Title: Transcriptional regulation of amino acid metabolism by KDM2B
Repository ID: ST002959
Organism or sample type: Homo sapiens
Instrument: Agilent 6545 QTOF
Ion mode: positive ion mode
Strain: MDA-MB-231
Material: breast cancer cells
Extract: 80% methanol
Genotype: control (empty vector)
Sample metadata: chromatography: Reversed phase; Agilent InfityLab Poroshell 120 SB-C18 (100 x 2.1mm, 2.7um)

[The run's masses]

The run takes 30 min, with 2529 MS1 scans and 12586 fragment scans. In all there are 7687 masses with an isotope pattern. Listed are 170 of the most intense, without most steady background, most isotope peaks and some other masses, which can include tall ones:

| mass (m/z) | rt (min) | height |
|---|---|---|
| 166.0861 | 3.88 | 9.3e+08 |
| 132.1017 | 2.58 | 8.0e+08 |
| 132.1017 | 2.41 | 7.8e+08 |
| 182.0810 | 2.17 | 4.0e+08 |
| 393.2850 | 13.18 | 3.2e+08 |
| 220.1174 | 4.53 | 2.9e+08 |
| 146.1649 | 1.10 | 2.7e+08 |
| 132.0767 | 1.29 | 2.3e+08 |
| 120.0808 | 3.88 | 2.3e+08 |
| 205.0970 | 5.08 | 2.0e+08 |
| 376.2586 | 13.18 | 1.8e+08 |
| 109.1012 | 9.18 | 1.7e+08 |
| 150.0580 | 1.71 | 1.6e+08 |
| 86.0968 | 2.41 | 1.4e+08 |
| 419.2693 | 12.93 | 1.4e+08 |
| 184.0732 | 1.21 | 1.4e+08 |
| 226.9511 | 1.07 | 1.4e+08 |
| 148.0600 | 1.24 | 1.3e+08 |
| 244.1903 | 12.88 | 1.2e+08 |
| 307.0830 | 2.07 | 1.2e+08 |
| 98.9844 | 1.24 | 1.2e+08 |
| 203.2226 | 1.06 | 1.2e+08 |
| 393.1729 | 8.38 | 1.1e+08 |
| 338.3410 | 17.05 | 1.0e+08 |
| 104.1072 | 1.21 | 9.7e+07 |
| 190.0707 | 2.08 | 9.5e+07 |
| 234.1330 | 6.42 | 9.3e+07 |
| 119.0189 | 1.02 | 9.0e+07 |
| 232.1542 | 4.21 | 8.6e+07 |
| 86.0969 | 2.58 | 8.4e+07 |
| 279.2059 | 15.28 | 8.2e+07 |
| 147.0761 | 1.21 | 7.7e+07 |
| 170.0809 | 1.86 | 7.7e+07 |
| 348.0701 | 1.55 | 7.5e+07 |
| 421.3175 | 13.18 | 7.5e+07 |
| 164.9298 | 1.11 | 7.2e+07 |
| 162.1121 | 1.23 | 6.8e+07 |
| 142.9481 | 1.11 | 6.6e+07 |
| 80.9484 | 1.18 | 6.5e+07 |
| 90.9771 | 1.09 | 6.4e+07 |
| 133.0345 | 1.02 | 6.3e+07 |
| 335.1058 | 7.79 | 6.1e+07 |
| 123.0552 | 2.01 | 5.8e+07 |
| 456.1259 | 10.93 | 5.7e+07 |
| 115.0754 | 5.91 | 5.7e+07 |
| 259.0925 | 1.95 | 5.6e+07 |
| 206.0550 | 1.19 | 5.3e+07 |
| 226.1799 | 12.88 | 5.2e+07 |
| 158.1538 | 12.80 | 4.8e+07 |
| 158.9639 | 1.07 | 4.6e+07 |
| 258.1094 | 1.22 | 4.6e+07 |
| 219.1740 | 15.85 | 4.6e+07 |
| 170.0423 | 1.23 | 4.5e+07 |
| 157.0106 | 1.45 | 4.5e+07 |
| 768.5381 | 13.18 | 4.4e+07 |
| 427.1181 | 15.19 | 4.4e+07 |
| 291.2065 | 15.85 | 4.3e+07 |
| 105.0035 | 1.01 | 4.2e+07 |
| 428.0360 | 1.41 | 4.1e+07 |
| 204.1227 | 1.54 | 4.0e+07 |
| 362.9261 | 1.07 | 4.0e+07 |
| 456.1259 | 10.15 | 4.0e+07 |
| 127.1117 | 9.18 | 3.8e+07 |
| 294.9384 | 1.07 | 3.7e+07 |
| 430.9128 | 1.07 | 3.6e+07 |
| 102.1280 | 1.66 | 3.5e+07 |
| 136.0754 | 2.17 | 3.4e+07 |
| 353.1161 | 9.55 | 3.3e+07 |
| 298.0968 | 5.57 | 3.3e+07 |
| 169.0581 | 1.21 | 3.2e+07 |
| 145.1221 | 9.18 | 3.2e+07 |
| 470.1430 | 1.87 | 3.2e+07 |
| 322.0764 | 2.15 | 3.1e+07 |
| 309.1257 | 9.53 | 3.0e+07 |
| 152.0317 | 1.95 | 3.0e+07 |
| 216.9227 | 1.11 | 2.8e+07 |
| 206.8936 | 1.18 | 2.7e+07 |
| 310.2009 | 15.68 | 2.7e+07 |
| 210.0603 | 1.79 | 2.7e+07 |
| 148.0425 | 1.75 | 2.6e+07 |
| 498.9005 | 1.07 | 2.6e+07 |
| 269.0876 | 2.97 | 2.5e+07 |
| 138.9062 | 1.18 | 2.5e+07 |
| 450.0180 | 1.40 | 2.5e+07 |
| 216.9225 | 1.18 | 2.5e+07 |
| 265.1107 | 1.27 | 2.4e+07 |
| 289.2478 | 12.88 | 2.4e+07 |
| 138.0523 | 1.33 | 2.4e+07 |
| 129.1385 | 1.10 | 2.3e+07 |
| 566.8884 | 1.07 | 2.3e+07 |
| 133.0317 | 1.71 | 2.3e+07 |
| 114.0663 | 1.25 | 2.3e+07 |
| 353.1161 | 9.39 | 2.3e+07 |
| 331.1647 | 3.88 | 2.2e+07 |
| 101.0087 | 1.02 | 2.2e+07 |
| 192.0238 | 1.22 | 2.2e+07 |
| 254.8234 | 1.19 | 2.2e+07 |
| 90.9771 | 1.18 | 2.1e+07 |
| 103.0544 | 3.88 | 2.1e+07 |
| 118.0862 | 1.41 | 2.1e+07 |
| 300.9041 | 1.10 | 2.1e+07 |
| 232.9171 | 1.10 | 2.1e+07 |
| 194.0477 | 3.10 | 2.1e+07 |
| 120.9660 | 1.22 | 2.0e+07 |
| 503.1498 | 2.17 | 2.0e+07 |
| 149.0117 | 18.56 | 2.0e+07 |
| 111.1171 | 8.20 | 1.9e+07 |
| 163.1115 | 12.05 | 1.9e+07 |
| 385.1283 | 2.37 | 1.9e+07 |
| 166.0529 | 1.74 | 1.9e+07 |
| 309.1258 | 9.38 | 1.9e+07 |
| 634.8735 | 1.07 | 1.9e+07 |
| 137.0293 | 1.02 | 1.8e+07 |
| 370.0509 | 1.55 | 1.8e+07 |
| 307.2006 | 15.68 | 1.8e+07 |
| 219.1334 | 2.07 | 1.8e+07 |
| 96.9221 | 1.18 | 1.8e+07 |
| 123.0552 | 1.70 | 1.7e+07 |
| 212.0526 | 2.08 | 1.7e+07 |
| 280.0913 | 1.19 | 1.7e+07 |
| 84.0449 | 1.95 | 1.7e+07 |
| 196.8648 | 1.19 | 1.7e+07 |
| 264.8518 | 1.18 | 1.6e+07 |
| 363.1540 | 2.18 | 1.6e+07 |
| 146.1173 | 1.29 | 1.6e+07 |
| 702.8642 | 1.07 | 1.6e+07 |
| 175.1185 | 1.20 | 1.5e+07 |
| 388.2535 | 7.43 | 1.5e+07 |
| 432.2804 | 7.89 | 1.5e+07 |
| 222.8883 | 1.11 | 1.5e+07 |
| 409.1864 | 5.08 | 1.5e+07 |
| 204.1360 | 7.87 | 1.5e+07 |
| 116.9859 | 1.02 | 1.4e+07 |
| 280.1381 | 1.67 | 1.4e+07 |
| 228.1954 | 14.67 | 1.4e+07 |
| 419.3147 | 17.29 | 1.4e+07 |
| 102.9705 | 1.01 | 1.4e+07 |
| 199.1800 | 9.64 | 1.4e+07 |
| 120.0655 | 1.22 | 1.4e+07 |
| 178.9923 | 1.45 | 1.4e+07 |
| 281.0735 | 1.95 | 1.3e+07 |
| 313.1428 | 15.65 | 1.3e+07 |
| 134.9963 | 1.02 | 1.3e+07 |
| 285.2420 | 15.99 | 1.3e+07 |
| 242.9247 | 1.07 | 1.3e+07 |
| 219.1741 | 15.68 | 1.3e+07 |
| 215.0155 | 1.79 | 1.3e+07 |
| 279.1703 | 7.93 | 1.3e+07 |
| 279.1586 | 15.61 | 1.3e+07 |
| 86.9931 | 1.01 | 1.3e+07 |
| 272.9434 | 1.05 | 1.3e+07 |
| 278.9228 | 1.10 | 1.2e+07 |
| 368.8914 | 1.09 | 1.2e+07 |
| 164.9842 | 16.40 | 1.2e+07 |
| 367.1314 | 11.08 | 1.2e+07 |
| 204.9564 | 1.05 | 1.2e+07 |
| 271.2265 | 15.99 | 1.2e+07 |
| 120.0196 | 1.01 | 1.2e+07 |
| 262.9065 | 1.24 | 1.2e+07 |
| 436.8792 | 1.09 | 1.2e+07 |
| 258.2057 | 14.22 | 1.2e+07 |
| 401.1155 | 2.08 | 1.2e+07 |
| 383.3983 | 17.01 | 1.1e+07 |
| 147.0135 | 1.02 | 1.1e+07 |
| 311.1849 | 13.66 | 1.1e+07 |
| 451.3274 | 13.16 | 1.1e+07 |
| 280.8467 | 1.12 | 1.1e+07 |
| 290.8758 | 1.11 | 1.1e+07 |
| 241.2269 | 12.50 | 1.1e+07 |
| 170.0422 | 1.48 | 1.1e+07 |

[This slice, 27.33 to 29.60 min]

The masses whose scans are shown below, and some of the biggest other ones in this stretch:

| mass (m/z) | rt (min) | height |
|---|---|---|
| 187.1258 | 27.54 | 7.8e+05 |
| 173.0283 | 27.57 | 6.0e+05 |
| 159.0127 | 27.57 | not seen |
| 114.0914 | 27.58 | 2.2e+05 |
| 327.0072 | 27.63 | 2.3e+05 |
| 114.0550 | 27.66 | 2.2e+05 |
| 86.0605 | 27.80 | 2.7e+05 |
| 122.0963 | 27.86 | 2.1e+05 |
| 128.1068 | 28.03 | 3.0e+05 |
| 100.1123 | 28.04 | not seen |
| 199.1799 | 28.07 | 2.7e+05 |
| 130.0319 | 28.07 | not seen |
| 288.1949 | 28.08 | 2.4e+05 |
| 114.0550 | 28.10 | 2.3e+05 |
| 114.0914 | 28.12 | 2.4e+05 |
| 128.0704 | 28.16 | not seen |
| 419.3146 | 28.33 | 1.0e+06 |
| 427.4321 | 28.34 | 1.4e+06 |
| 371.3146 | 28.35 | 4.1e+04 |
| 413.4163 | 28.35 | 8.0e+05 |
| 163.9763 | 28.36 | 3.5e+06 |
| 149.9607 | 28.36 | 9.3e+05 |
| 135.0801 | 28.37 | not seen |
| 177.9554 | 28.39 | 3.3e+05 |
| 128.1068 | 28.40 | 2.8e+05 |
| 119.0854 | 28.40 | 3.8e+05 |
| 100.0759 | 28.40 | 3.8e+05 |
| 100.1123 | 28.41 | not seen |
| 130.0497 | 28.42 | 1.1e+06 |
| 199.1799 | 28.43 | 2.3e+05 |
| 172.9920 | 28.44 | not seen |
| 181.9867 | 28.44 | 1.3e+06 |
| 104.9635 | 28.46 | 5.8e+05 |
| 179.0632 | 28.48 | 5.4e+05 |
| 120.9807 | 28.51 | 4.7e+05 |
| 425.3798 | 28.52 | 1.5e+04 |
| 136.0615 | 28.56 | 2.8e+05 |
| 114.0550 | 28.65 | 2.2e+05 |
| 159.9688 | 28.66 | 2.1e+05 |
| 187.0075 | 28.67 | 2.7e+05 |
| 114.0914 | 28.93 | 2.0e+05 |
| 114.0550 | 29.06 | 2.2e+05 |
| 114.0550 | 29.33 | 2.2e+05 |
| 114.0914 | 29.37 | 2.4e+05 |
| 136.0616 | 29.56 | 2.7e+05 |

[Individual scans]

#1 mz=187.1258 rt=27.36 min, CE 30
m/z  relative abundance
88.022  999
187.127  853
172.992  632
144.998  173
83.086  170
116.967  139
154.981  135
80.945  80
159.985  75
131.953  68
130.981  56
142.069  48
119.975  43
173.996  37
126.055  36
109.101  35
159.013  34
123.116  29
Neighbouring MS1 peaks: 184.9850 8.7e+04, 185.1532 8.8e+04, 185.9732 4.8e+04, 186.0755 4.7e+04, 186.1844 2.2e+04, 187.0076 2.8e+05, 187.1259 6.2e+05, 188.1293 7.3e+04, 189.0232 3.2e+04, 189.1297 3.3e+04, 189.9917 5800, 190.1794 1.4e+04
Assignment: Likely formula C9H18N2S ([M+H]+, ion C9H19N2S+).
Peak assignments: 187.127: C9H19N2S+ precursor; 142.069: C7H12NS+ loss of C2H7N; 88.022: C3H6NS+ loss of C6H13N; 83.086: C6H11+ loss of C3H8N2S
Ranked candidates for C9H18N2S [M+H]+: 0.53 3-cyclohexyl-1,1-dimethylthiourea, CN(C)C(=S)NC1CCCCC1; 0.47 not listed

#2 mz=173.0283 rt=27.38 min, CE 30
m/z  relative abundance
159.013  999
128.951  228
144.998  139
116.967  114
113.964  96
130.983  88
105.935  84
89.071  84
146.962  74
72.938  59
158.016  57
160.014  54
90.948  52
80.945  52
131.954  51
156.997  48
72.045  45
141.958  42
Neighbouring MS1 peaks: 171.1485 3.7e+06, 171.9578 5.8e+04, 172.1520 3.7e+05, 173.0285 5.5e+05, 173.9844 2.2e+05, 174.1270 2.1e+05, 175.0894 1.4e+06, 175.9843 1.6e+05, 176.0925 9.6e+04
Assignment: Reads as inorganic or metal-containing ion.

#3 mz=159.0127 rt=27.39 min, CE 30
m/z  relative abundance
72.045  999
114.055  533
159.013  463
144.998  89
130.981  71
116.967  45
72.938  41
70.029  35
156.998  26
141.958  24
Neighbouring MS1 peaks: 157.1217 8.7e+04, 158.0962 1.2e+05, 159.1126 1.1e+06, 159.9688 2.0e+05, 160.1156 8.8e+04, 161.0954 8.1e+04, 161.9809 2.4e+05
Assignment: Reads as inorganic or metal-containing ion. This scan alone may not settle the call.

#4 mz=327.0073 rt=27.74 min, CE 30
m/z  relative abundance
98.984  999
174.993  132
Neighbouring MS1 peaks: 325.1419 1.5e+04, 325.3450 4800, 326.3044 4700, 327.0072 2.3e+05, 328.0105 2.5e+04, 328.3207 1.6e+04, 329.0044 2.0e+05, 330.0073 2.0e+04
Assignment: Composition C9H19Cl3O4P+; not identified further. Likely class: Organic phosphoric acids and derivatives.
Ranked candidates for C9H18Cl3O4P [M+H]+: 0.40 Tris(1-chloro-2-propyl)phosphate, CC(CCl)OP(=O)(OC(C)CCl)OC(C)CCl; 0.11 Tris(2-chloropropyl) phosphate, CC(Cl)COP(=O)(OCC(C)Cl)OCC(C)Cl; 0.49 not listed

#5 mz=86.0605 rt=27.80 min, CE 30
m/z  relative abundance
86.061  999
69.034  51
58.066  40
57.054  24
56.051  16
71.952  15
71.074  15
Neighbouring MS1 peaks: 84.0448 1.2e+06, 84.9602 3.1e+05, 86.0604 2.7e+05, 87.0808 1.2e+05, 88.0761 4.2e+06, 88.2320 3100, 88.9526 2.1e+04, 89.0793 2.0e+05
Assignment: Composition C4H8NO+; not identified further.
Peak assignments: 86.061: C4H8NO+ precursor; 69.034: C4H5O+ loss of NH3; 58.066: C3H8N+ loss of CO; 56.051: C3H6N+ loss of CH2O
Ranked candidates for C4H7NO [M+H]+: 0.06 Methacrylamide, C=C(C)C(N)=O; 0.05 crotonoamide, CC=CC(N)=O; 0.03 3-methyl-2H-oxet-2-amine, CC1=COC1N; 0.86 not listed

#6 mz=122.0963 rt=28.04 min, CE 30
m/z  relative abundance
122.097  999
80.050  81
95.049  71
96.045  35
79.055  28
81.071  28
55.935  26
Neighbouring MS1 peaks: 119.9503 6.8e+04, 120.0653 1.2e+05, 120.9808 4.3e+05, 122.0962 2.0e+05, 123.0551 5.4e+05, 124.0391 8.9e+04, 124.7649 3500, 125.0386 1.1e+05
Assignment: Composition C8H12N+; not identified further.
Peak assignments: 122.097: C8H12N+ precursor; 81.071: C6H9+ loss of C2H3N; 80.050: C5H6N+ loss of C3H6; 79.055: C6H7+ loss of C2H5N

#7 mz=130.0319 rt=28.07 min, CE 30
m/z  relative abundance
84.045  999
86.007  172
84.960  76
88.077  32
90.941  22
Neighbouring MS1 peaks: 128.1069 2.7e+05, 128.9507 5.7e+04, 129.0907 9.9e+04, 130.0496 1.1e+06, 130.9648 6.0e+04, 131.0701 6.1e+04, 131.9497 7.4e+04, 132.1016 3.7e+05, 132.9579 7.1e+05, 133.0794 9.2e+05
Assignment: Composition C5H8NOS+; not identified further. May be an in-source fragment.
Peak assignments: 86.007: C3H4NS+ loss of C2H4O; 84.045: C4H6NO+ loss of CH2S

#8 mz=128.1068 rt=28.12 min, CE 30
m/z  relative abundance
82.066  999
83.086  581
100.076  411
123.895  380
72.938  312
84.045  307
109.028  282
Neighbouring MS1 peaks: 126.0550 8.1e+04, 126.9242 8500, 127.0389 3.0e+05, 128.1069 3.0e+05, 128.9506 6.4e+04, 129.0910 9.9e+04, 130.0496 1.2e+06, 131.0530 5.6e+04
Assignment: Likely formula C7H13NO ([M+H]+, ion C7H14NO+).
Peak assignments: 100.076: C5H10NO+ loss of C2H4; 84.045: C4H6NO+ loss of C3H8; 83.086: C6H11+ loss of CH3NO; 82.066: C5H8N+ loss of C2H6O
Ranked candidates for C7H13NO [M+H]+: 0.21 N-Cyclohexylformamide, O=CNC1CCCCC1; 0.79 not listed

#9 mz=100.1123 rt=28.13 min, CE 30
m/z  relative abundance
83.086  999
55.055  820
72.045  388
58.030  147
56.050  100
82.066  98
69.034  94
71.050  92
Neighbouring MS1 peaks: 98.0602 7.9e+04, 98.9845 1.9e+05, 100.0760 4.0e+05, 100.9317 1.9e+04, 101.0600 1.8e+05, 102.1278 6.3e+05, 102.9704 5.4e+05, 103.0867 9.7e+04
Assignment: Composition C6H14N+; not identified further.
Peak assignments: 83.086: C6H11+ loss of NH3; 56.050: C3H6N+ loss of C3H8; 55.055: C4H7+ loss of C2H7N

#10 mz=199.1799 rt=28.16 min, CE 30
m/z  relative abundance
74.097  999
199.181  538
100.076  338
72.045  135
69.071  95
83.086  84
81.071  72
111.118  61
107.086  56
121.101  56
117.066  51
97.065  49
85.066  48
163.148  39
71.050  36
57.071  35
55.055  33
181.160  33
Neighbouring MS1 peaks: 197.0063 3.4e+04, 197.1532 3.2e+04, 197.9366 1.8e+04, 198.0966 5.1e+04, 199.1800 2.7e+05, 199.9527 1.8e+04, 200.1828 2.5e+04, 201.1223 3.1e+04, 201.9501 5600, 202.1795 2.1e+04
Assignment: Likely formula C11H22N2O ([M+H]+, ion C11H23N2O+). Likely class: Organic carbonic acids and derivatives.
Peak assignments: 199.181: C11H23N2O+ precursor; 121.101: C9H13+; 111.118: C8H15+ loss of C3H8N2O; 107.086: C8H11+; 100.076: C5H10NO+ loss of C6H13N; 97.065: C6H9O+ loss of C5H14N2; 85.066: C5H9O+ loss of C6H14N2; 83.086: C6H11+ loss of C5H12N2O; 81.071: C6H9+ loss of C5H14N2O; 74.097: C4H12N+ loss of C7H11NO; 72.045: C3H6NO+ loss of C8H17N; 69.071: C5H9+ loss of C6H14N2O
Ranked candidates for C11H22N2O [M+H]+: 0.27 3-cyclohexyl-1,1-diethylurea, CCN(CC)C(=O)NC1CCCCC1; 0.73 not listed

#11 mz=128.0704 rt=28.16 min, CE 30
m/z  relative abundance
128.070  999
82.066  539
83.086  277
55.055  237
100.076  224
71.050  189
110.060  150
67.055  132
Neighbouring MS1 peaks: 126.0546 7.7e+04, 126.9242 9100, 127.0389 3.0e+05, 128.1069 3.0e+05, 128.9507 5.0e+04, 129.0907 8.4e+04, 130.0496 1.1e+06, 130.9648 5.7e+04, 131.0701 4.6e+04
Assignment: Composition C6H10NO2+; not identified further.
Peak assignments: 128.070: C6H10NO2+ precursor; 110.060: C6H8NO+ loss of H2O; 100.076: C5H10NO+ loss of CO; 82.066: C5H8N+ loss of CH2O2; 71.050: C4H7O+ loss of C2H3NO; 67.055: C5H7+ loss of CH3NO2; 55.055: C4H7+ loss of C2H3NO2

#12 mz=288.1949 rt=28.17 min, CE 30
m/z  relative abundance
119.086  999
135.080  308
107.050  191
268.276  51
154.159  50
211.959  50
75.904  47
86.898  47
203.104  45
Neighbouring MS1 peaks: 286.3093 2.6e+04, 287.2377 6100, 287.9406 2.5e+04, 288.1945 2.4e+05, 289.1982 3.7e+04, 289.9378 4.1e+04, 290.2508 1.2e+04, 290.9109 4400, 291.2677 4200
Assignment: Likely formula C18H22O2 ([M+NH4]+, ion C18H26NO2+). Likely class: Benzene and substituted derivatives.
Peak assignments: 154.159: C10H20N+ loss of C8H6O2; 119.086: C9H11+ loss of C9H15NO2; 107.050: C7H7O+ loss of C11H19NO
Ranked candidates for C18H22O2 [M+NH4]+: 0.10 Dicumyl peroxide, CC(C)(OOC(C)(C)c1ccccc1)c1ccccc1; 0.90 not listed

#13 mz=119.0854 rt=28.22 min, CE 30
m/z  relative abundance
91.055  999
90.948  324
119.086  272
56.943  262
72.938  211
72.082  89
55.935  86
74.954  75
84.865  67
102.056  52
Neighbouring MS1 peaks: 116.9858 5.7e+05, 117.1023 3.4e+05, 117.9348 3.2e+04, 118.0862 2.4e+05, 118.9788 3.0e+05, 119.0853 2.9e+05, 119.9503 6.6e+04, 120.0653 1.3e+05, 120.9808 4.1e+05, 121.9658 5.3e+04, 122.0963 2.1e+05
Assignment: Composition C9H11+; not identified further. May be an in-source fragment.
Peak assignments: 119.086: C9H11+ precursor; 91.055: C7H7+ loss of C2H4

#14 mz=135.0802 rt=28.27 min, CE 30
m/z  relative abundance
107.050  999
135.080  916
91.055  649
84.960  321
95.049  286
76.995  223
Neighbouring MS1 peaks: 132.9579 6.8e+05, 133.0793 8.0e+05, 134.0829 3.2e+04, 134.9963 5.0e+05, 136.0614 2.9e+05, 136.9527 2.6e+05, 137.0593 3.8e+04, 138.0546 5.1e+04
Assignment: Composition C9H11O+; not identified further.
Peak assignments: 135.080: C9H11O+ precursor; 107.050: C7H7O+ loss of C2H4; 95.049: C6H7O+ loss of C3H4; 91.055: C7H7+ loss of C2H4O

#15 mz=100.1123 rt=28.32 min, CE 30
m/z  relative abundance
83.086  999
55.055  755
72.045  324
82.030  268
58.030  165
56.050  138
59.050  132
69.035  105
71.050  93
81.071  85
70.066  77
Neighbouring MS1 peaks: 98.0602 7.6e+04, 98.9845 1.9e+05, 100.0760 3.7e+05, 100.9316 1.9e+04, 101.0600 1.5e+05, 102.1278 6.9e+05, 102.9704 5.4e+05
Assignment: Likely formula C6H13N ([M+H]+, ion C6H14N+).
Peak assignments: 83.086: C6H11+ loss of NH3; 70.066: C4H8N+ loss of C2H6; 56.050: C3H6N+ loss of C3H8; 55.055: C4H7+ loss of C2H7N
Ranked candidates for C6H13N [M+H]+: 0.43 Cyclohexylamine, NC1CCCCC1; 0.57 not listed

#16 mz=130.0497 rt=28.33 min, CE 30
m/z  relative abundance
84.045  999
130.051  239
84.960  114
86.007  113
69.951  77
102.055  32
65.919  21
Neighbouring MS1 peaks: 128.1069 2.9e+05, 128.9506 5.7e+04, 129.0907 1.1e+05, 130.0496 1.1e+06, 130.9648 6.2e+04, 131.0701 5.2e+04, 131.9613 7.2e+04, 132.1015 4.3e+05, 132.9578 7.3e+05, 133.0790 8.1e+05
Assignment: Composition C5H8NO3+; not identified further. Likely class: Carboxylic acids and derivatives.
Peak assignments: 130.051: C5H8NO3+ precursor; 84.045: C4H6NO+ loss of CH2O2

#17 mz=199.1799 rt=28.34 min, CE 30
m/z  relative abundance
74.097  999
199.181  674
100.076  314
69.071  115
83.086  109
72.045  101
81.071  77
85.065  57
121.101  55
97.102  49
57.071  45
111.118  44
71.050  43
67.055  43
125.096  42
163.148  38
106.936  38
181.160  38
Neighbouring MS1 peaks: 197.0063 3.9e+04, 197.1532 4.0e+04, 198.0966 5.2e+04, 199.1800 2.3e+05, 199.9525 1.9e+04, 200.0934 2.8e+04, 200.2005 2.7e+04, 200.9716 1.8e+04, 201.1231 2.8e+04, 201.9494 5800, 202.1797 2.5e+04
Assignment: Likely formula C11H22N2O ([M+H]+, ion C11H23N2O+). Likely class: Organic carbonic acids and derivatives.
Peak assignments: 199.181: C11H23N2O+ precursor; 125.096: C8H13O+ loss of C3H10N2; 121.101: C9H13+; 111.118: C8H15+ loss of C3H8N2O; 100.076: C5H10NO+ loss of C6H13N; 97.102: C7H13+ loss of C4H10N2O; 85.065: C5H9O+ loss of C6H14N2; 83.086: C6H11+ loss of C5H12N2O; 81.071: C6H9+ loss of C5H14N2O; 74.097: C4H12N+ loss of C7H11NO; 72.045: C3H6NO+ loss of C8H17N; 71.050: C4H7O+ loss of C7H16N2; 69.071: C5H9+ loss of C6H14N2O; 67.055: C5H7+ loss of C6H16N2O; 57.071: C4H9+ loss of C7H14N2O
Ranked candidates for C11H22N2O [M+H]+: 0.26 3-cyclohexyl-1,1-diethylurea, CCN(CC)C(=O)NC1CCCCC1; 0.74 not listed

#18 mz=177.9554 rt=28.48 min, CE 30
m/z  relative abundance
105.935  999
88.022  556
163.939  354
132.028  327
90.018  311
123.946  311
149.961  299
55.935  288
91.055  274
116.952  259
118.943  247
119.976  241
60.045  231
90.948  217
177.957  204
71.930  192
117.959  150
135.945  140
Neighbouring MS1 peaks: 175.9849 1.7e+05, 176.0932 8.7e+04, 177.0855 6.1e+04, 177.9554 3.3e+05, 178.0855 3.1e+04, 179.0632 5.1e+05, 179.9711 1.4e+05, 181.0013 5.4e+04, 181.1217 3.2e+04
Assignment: Reads as inorganic or metal-containing ion.

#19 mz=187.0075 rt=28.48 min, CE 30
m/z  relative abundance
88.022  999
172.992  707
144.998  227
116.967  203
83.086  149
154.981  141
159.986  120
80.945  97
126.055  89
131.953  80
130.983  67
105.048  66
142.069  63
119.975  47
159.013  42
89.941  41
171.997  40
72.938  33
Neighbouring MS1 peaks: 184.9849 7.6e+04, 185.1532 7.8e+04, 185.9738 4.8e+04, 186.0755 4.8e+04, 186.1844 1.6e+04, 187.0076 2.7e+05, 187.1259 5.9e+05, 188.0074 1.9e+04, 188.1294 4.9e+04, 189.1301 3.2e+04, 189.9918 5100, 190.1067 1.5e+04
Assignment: Formula: undetermined. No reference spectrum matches. The spectrum may be mixed.

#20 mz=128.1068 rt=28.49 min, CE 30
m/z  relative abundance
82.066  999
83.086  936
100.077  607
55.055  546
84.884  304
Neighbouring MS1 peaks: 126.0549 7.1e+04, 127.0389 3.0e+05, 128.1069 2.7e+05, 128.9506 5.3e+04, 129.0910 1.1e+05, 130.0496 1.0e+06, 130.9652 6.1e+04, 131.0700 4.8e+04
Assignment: Likely formula C7H13NO ([M+H]+, ion C7H14NO+).
Peak assignments: 100.077: C5H10NO+ loss of C2H4; 83.086: C6H11+ loss of CH3NO; 82.066: C5H8N+ loss of C2H6O; 55.055: C4H7+ loss of C3H7NO
Ranked candidates for C7H13NO [M+H]+: 0.30 N-Cyclohexylformamide, O=CNC1CCCCC1; 0.04 Cyclohexanecarboxamide, NC(=O)C1CCCCC1; 0.66 not listed

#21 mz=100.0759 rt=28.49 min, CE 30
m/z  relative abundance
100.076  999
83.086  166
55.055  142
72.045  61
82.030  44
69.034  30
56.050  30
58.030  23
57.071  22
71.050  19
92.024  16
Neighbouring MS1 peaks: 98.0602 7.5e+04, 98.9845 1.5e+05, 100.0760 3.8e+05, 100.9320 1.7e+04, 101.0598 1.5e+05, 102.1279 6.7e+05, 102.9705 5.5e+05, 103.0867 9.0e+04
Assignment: Precursor loses C2H4 to 72.045, CH5N to 69.034, C3H6 to 58.030, CH3NO to 55.055. Small ions: 72.045 C3H6NO+, 71.050 C4H7O+, 69.034 C4H5O+, 56.050 C3H6N+. Formula: undetermined. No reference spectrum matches.

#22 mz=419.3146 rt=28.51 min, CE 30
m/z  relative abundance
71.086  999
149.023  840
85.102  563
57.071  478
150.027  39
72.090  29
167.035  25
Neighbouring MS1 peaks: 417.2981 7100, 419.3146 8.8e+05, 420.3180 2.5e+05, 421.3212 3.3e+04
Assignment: Small ions: 85.102 C6H13+, 71.086 C5H11+. Formula: undetermined. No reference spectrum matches.

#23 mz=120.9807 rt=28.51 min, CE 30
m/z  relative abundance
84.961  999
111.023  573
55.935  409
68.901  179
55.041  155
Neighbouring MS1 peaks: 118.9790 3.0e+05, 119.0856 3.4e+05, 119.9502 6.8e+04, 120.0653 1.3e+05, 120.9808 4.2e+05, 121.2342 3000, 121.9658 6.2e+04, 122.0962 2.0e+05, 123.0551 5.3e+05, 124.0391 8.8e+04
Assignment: Reads as inorganic or metal-containing ion. This scan alone may not settle the call.

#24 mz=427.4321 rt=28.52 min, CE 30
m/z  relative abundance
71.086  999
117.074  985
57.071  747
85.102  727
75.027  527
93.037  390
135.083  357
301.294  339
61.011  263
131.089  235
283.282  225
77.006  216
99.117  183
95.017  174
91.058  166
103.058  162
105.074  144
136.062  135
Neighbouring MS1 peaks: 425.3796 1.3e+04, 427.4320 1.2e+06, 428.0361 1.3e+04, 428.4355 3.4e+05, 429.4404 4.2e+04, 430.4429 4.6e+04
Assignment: Small ions: 136.062 C5H6N5+, 99.117 C7H15+, 85.102 C6H13+, 71.086 C5H11+. Formula: undetermined. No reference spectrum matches.

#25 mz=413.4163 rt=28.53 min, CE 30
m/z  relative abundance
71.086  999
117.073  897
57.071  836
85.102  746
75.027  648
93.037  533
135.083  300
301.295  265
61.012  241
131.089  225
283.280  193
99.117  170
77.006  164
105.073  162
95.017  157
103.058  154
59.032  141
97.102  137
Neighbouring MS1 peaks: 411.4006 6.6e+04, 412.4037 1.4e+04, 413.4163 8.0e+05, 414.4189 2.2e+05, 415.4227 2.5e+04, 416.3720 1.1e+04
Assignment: Small ions: 99.117 C7H15+, 97.102 C7H13+, 85.102 C6H13+, 71.086 C5H11+. Formula: undetermined. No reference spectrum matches.

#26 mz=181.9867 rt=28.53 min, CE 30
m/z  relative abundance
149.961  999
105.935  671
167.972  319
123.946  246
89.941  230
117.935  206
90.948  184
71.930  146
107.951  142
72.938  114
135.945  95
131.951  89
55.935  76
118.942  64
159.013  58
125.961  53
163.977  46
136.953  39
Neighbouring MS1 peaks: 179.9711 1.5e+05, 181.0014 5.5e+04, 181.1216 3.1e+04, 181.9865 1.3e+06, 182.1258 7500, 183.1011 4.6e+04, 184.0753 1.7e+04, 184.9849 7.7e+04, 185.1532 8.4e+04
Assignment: Reads as inorganic or metal-containing ion.

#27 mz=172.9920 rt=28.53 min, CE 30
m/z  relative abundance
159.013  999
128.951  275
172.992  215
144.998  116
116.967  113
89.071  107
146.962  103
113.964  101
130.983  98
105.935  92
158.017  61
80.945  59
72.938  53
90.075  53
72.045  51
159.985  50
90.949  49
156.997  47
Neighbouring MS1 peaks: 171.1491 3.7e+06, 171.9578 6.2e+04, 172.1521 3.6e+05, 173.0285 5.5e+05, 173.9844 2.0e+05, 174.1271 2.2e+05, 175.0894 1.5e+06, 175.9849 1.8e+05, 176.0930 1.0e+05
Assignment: Reads as inorganic or metal-containing ion.

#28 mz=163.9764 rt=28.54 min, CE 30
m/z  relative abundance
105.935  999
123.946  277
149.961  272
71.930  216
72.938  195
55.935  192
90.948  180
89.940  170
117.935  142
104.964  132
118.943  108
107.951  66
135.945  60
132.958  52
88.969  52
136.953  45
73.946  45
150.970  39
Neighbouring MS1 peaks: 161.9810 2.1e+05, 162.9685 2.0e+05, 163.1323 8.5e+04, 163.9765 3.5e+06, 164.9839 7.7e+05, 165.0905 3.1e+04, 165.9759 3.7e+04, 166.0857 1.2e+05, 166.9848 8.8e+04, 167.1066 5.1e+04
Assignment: Reads as inorganic or metal-containing ion.

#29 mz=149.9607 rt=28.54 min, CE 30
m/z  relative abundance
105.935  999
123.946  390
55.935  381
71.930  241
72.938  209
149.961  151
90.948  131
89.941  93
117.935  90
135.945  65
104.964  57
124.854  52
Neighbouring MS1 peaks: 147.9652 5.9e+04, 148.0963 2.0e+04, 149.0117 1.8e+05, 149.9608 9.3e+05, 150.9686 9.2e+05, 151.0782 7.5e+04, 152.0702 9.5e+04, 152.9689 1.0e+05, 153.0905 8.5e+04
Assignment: Reads as inorganic or metal-containing ion.

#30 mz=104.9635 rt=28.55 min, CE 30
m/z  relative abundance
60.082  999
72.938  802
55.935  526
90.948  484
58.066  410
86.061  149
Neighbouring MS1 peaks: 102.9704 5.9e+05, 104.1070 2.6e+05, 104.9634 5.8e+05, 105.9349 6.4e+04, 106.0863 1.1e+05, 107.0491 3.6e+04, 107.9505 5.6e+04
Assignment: Probably not a sample metabolite as such: iron adduct ion, FeCH5O2+.

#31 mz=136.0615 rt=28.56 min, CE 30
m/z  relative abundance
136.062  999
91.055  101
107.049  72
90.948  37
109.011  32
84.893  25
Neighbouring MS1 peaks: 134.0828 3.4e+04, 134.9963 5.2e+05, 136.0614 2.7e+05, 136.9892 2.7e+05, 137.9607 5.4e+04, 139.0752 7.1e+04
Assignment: Ion formula probably C5H6N5+. May be an in-source fragment.

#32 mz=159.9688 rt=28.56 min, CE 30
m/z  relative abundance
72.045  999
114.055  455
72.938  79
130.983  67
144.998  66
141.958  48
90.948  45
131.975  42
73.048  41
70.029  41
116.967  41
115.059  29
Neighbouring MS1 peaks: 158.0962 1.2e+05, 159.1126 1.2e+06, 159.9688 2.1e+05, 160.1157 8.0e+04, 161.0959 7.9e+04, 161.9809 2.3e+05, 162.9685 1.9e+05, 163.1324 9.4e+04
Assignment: Reads as inorganic or metal-containing ion. This scan alone may not settle the call.

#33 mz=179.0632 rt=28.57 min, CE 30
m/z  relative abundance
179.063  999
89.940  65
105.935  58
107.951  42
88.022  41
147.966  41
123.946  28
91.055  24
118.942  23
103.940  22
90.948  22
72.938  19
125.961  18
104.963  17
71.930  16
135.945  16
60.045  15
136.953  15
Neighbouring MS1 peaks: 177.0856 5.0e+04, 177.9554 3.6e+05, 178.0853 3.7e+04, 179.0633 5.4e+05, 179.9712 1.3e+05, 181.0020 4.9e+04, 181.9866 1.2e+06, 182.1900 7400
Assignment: Reads as inorganic or metal-containing ion.

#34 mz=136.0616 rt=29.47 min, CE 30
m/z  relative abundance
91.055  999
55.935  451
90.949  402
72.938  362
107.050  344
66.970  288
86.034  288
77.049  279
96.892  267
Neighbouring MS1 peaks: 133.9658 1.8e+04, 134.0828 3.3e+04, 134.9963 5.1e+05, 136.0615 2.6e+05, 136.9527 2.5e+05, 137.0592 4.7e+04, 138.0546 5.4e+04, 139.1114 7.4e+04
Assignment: Ion formula probably C5H6N5+. May be an in-source fragment.

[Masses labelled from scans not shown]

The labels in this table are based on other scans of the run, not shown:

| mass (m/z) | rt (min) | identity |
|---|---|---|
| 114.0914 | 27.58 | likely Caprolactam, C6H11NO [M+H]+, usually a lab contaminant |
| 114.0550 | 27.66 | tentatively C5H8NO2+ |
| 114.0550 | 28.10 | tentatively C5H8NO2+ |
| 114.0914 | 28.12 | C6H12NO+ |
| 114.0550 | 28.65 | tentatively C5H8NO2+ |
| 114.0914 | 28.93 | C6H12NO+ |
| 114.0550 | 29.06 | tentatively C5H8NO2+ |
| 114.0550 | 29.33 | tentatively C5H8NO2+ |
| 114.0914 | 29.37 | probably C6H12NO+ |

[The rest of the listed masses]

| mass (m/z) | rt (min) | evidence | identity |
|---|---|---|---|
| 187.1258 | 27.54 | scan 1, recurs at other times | probably C9H18N2S [M+H]+ (perhaps background, or a peak's tail) |
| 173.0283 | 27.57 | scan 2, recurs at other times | probably an inorganic or metal-containing ion (perhaps background, or a peak's tail) |
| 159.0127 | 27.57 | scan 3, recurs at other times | probably an inorganic or metal-containing ion (not in the survey scan, so doubtful) (perhaps background, or a peak's tail) |
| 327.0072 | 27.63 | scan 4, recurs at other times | C9H19Cl3O4P+ (perhaps background, or a peak's tail) |
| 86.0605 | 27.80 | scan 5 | C4H8NO+ |
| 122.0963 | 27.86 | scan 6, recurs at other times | C8H12N+ (perhaps background, or a peak's tail) |
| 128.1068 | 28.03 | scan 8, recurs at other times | probably C7H13NO [M+H]+ (perhaps background, or a peak's tail) |
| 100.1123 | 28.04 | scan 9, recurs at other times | C6H14N+ (not in the survey scan, so doubtful) (perhaps background, or a peak's tail) |
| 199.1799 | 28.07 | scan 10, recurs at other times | probably C11H22N2O [M+H]+ (perhaps background, or a peak's tail) |
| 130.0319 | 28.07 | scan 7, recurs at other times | C5H8NOS+ (not in the survey scan, so doubtful) (perhaps background, or a peak's tail) |
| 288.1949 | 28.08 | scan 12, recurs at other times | probably C18H22O2 [M+NH4]+ (perhaps background, or a peak's tail) |
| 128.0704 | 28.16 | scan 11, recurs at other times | C6H10NO2+ (not in the survey scan, so doubtful) (perhaps background, or a peak's tail) |
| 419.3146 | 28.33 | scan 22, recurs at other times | unknown (perhaps background, or a peak's tail) |
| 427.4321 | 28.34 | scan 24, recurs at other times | unknown (perhaps background, or a peak's tail) |
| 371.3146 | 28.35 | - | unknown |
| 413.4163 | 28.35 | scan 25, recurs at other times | unknown (perhaps background, or a peak's tail) |
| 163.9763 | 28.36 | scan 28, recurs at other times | probably an inorganic or metal-containing ion (perhaps background, or a peak's tail) |
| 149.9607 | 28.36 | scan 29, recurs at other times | probably an inorganic or metal-containing ion (perhaps background, or a peak's tail) |
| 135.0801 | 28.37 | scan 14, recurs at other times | C9H11O+ (not in the survey scan, so doubtful) (perhaps background, or a peak's tail) |
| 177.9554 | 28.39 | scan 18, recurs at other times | probably an inorganic or metal-containing ion (perhaps background, or a peak's tail) |
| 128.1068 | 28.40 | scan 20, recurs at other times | probably C7H13NO [M+H]+ (perhaps background, or a peak's tail) |
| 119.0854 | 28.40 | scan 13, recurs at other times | probably C9H11+ (perhaps background, or a peak's tail) |
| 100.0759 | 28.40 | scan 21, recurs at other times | unknown (perhaps background, or a peak's tail) |
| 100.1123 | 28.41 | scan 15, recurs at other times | probably C6H13N [M+H]+ (not in the survey scan, so doubtful) (perhaps background, or a peak's tail) |
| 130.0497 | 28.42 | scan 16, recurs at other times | C5H8NO3+ (perhaps background, or a peak's tail) |
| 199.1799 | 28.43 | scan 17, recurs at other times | probably C11H22N2O [M+H]+ (perhaps background, or a peak's tail) |
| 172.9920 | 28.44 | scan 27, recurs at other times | probably an inorganic or metal-containing ion (not in the survey scan, so doubtful) (perhaps background, or a peak's tail) |
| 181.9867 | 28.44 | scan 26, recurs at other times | probably an inorganic or metal-containing ion (perhaps background, or a peak's tail) |
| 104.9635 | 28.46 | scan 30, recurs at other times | probably an iron adduct ion (perhaps background, or a peak's tail) |
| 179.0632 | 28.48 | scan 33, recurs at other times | probably an inorganic or metal-containing ion (perhaps background, or a peak's tail) |
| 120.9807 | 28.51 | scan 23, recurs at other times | probably an inorganic or metal-containing ion (perhaps background, or a peak's tail) |
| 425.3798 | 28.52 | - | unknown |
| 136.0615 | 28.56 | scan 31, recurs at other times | tentatively C5H6N5+ (perhaps background, or a peak's tail) |
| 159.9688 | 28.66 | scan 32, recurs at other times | probably an inorganic or metal-containing ion (perhaps background, or a peak's tail) |
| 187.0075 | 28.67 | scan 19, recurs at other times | unknown (perhaps background, or a peak's tail) |
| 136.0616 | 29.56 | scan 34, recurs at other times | tentatively C5H6N5+ (perhaps background, or a peak's tail) |